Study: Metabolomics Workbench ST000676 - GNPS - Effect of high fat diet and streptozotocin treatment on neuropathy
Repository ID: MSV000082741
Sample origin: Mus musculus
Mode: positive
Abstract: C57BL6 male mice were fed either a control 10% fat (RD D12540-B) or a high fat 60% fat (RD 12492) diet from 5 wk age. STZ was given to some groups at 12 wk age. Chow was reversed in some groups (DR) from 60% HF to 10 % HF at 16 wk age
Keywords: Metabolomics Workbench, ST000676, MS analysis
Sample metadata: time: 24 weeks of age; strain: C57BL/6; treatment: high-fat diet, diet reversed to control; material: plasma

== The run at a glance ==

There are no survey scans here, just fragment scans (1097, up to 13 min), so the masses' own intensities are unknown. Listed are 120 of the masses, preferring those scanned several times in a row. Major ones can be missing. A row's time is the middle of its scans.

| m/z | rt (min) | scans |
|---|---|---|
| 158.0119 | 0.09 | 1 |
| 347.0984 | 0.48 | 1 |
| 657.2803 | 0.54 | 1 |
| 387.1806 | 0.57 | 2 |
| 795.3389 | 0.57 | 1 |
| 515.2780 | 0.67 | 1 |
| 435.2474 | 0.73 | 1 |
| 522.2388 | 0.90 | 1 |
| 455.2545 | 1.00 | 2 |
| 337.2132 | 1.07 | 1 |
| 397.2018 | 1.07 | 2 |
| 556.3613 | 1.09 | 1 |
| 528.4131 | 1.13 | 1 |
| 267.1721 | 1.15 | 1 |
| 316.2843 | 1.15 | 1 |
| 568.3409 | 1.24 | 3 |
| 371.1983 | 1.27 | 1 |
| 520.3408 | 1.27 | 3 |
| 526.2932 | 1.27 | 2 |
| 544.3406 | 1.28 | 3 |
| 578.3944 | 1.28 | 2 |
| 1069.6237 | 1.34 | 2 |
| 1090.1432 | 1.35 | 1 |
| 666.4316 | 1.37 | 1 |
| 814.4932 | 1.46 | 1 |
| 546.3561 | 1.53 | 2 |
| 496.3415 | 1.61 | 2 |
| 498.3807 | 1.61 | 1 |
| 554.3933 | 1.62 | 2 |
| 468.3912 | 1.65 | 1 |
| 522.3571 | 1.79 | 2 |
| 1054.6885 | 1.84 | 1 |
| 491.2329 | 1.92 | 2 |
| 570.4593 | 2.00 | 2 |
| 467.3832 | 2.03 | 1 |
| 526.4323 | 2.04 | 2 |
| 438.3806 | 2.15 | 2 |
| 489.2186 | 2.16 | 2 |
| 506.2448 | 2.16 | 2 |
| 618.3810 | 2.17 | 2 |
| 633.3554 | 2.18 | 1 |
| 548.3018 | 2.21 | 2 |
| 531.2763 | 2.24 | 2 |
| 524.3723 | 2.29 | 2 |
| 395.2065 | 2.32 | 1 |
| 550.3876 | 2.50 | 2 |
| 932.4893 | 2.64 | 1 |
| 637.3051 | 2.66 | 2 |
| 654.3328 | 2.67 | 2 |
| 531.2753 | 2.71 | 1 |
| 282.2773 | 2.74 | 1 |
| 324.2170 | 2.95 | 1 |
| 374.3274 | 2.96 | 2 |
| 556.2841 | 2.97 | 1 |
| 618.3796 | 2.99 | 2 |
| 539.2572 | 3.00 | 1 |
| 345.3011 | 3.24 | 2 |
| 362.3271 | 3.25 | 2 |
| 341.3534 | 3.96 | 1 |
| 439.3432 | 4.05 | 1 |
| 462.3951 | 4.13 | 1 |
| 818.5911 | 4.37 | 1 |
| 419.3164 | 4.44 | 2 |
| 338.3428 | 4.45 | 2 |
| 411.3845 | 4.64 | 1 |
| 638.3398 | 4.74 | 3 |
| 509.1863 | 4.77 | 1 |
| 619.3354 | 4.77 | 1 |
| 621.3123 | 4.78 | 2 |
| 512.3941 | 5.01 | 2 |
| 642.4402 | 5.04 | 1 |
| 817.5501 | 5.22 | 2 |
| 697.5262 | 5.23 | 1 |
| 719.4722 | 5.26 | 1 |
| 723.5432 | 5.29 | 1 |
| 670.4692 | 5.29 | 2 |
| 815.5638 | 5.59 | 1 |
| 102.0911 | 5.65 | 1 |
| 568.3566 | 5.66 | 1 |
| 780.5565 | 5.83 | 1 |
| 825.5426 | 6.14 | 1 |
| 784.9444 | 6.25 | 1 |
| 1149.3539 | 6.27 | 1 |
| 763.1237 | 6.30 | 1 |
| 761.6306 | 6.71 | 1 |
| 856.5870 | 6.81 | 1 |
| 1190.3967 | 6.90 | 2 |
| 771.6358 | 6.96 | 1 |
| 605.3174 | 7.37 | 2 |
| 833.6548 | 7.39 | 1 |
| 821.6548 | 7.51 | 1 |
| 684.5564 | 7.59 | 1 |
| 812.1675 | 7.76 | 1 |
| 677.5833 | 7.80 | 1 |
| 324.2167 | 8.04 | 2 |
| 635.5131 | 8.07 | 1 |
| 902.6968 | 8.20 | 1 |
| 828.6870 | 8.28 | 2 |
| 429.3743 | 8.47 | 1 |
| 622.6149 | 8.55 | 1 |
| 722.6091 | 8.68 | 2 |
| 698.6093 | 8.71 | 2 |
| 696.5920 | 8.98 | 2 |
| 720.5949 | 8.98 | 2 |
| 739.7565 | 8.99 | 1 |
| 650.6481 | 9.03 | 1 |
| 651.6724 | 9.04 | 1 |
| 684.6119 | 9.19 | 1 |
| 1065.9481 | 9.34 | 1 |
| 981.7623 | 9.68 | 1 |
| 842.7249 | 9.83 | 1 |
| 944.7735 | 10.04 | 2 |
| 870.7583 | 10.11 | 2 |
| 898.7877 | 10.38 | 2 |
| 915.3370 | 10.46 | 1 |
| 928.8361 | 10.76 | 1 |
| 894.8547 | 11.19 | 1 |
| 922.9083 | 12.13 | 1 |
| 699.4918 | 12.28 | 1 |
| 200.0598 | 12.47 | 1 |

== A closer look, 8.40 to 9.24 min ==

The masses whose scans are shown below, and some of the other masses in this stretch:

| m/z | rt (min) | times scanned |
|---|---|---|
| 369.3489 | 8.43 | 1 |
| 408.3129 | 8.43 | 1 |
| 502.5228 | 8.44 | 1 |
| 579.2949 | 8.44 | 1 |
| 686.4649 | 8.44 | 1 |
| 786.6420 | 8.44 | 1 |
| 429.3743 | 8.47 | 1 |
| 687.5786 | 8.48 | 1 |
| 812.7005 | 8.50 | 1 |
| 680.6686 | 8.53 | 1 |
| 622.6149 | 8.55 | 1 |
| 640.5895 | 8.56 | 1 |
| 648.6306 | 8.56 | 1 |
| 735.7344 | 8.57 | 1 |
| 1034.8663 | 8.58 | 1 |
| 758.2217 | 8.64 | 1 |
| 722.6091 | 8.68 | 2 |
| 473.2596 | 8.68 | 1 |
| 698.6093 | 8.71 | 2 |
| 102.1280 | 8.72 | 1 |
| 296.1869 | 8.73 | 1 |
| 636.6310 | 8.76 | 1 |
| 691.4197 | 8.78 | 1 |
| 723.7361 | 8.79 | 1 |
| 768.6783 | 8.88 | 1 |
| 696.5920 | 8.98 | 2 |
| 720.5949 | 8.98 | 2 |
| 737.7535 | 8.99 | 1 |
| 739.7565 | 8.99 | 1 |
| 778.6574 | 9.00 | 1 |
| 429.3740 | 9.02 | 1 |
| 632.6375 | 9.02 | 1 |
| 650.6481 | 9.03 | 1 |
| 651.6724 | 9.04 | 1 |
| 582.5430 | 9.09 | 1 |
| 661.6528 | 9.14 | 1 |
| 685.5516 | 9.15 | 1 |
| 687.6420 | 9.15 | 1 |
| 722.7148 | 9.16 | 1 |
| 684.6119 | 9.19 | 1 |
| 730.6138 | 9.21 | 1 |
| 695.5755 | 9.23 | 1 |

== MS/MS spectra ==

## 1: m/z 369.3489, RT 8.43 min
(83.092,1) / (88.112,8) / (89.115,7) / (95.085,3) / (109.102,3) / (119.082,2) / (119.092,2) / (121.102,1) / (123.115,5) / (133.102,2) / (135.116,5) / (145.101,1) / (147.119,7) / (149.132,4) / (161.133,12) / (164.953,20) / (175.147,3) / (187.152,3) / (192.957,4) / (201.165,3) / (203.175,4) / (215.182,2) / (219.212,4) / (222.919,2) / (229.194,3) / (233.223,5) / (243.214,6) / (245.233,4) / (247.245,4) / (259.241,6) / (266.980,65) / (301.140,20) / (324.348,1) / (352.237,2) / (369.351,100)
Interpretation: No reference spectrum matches. No confident formula. Low-mass fragments fit 161.133 C12H17+, 149.132 C11H17+, 109.102 C8H13+, 88.112 C5H14N+.

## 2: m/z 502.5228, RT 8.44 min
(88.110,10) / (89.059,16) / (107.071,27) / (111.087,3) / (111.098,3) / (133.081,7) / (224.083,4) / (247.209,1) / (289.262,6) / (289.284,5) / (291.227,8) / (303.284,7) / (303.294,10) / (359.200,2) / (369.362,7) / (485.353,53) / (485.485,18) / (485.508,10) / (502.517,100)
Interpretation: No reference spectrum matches. No confident formula. Low-mass fragments fit 107.071 C4H11O3+, 89.059 C4H9O2+.

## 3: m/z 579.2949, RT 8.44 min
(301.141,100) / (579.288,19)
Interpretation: Ion formula probably C32H44NaO8+. This scan alone may not settle the call. Estimated probability 0.86.

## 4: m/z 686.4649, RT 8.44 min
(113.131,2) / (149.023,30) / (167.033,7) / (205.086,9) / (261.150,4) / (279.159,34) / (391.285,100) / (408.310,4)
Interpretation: Ion formula probably C40H64NO8+. Another ion of the same compound would help confirm this. Estimated probability 0.67.
Fragment ions: 408.310 C24H42NO4+; 391.285 C24H39O4+; 279.159 C16H23O4+; 205.086 C12H13O3+; 167.033 C8H7O4+; 149.023 C8H5O3+

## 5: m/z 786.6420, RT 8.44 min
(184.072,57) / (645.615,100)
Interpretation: Ion formula probably C45H89NO7P+. This scan alone may not settle the call. Estimated probability 0.71.
Fragment ions: 645.615 C43H81O3+; 184.072 C5H15NO4P+

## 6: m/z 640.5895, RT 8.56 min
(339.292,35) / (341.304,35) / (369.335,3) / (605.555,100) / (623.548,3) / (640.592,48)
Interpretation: Ion formula C39H78NO5+; adduct and structure open.

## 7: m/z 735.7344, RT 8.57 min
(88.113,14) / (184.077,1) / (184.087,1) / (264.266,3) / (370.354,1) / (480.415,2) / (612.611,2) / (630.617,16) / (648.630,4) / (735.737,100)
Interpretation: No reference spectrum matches. Formula candidates: C47H95N2O3+ 0.09. Low-mass fragments fit 88.113 C5H14N+.

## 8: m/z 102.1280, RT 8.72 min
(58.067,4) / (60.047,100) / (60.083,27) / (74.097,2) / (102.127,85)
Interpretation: Ion formula probably C6H16N+. Much of the strong signal is not assigned to this ion.

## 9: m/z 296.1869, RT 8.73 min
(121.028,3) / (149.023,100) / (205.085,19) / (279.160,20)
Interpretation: Likely Dibutyl phthalate, CCCCOC(=O)c1ccccc1C(=O)OCCCC or a close isomer (C16H22O4, [M+NH4]+). Estimated probability 0.90. Class: Benzene and substituted derivatives.
Fragment ions: 279.160 C16H23O4+ (NH3 lost); 149.023 C8H5O3+
Candidates for C16H22O4 [M+NH4]+, with the chance of each: Dibutyl phthalate, CCCCOC(=O)c1ccccc1C(=O)OCCCC: 0.45; Diisobutyl phthalate, CC(C)COC(=O)c1ccccc1C(=O)OCC(C)C: 0.03; something else: 0.52

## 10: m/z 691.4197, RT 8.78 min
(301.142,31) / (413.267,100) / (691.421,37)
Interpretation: Ion formula probably C40H60NaO8+. This scan alone may not settle the call. Estimated probability 0.88.

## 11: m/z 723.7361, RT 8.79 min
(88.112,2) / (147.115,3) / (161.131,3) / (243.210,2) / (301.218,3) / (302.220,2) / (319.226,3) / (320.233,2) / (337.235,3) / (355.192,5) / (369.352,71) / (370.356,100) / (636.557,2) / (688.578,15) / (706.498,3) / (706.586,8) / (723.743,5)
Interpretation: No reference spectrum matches. Formula candidates: C46H95N2O3+ 0.54. Top candidate: [M+H]+ of C46H94N2O3.

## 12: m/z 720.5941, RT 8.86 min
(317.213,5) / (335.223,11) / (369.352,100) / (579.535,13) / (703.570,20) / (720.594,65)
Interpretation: Ion formula probably C45H79NNaO4+. Another ion of the same compound would help confirm this. Estimated probability 0.88.
Fragment ions: 720.594 C45H79NNaO4+ (precursor); 335.223 C20H31O4+; 317.213 C20H29O3+

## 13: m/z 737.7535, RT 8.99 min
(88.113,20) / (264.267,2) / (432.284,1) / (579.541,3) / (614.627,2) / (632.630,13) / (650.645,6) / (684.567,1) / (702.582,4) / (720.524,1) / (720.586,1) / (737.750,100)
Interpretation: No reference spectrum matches. Formula candidates: C47H97N2O3+ 0.25. Low-mass fragments fit 88.113 C5H14N+.

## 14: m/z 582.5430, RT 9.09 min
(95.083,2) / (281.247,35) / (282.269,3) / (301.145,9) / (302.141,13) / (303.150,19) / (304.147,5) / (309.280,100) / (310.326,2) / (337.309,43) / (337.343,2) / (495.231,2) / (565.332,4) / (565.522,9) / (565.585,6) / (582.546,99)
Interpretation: Ion C36H72NO4+, likely [M+NH4]+ of C36H68O4; structure open. Estimated probability 0.95.
Fragment ions: 582.546 C36H72NO4+ (precursor); 565.522 C36H69O4+ (NH3 lost); 337.309 C22H41O2+; 309.280 C20H37O2+; 281.247 C18H33O2+

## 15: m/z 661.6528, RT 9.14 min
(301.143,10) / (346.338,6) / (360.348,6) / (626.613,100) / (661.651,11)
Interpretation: Reads as inorganic or metal-containing ion. This scan alone may not settle the call. Estimated probability 0.56.

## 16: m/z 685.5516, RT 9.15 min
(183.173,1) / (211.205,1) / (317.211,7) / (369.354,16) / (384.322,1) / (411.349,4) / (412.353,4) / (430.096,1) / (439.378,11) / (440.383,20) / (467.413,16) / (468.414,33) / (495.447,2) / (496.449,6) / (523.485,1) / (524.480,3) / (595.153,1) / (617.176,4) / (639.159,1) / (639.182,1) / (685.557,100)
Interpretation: Ion formula probably C45H74NaO3+. Another ion of the same compound would help confirm this.

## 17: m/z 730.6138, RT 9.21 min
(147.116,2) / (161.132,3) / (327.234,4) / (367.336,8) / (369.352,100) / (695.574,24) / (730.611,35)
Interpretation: Probably CE 22:6;O, C49H76O3, as [M+NH4]+. Estimated probability 0.85.
Fragment ions: 730.611 C49H80NO3+ (precursor); 695.574 C49H75O2+ (H2O + NH3 lost); 369.352 C27H45+; 367.336 C27H43+

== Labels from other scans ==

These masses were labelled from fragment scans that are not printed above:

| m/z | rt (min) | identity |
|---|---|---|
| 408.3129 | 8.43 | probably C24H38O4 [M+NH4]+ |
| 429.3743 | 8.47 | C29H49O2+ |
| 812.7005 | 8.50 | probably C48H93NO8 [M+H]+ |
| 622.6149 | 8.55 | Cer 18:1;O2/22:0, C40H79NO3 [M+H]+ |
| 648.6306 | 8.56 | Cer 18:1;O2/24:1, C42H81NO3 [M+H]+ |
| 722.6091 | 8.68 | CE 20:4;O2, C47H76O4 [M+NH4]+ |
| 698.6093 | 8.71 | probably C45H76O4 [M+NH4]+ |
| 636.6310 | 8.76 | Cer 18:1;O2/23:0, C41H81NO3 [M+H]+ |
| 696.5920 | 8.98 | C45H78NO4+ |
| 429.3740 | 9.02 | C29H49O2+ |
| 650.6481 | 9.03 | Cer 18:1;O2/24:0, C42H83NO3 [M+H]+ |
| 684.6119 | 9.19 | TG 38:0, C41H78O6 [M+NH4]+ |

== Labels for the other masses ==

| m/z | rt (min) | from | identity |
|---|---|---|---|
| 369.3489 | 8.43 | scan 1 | no label |
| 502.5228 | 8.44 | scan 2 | no label |
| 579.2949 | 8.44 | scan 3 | tentatively C32H44NaO8+ |
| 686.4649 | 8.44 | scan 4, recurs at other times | tentatively C40H64NO8+ (perhaps background, or a peak's tail) |
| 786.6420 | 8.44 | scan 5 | tentatively C45H89NO7P+ |
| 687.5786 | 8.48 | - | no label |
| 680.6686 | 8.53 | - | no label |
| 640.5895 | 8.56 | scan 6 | probably C39H78NO5+ |
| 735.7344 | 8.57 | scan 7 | no label |
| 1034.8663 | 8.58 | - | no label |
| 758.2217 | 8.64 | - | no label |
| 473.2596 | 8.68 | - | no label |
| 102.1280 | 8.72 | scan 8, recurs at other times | tentatively C6H16N+ (the spectrum may be mixed) (perhaps background, or a peak's tail) |
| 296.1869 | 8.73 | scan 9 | likely Dibutyl phthalate or an isomer, C16H22O4 [M+NH4]+, usually a lab contaminant |
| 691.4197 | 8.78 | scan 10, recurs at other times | tentatively C40H60NaO8+ (perhaps background, or a peak's tail) |
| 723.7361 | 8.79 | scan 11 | no label |
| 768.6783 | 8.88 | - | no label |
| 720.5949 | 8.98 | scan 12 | tentatively C45H79NNaO4+ |
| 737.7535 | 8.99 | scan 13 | no label |
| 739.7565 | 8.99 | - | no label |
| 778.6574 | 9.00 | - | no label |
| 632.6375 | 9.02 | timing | probably [M+H-H2O]+ of the molecule that gives 650.6481 (Cer 18:1;O2/24:0) |
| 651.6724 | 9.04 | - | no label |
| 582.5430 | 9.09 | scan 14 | probably C36H68O4 [M+NH4]+ |
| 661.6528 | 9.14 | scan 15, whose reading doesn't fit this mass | no label |
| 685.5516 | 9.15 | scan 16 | tentatively C45H74NaO3+ |
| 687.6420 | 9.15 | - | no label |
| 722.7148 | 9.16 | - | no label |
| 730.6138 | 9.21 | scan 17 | likely CE 22:6;O, C49H76O3 [M+NH4]+ |
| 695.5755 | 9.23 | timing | probably [M+H-H2O]+ of the molecule that gives 730.6138 (likely CE 22:6;O) |

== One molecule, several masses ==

- At 9.03 min, 2 masses probably come from one molecule, Cer 18:1;O2/24:0 (C42H83NO3): 650.6481 [M+H]+ and 632.6375 [M+H-H2O]+.
- At 9.21 min, 2 masses probably come from one molecule, likely CE 22:6;O (C49H76O3): 730.6138 [M+NH4]+ and 695.5755 [M+H-H2O]+.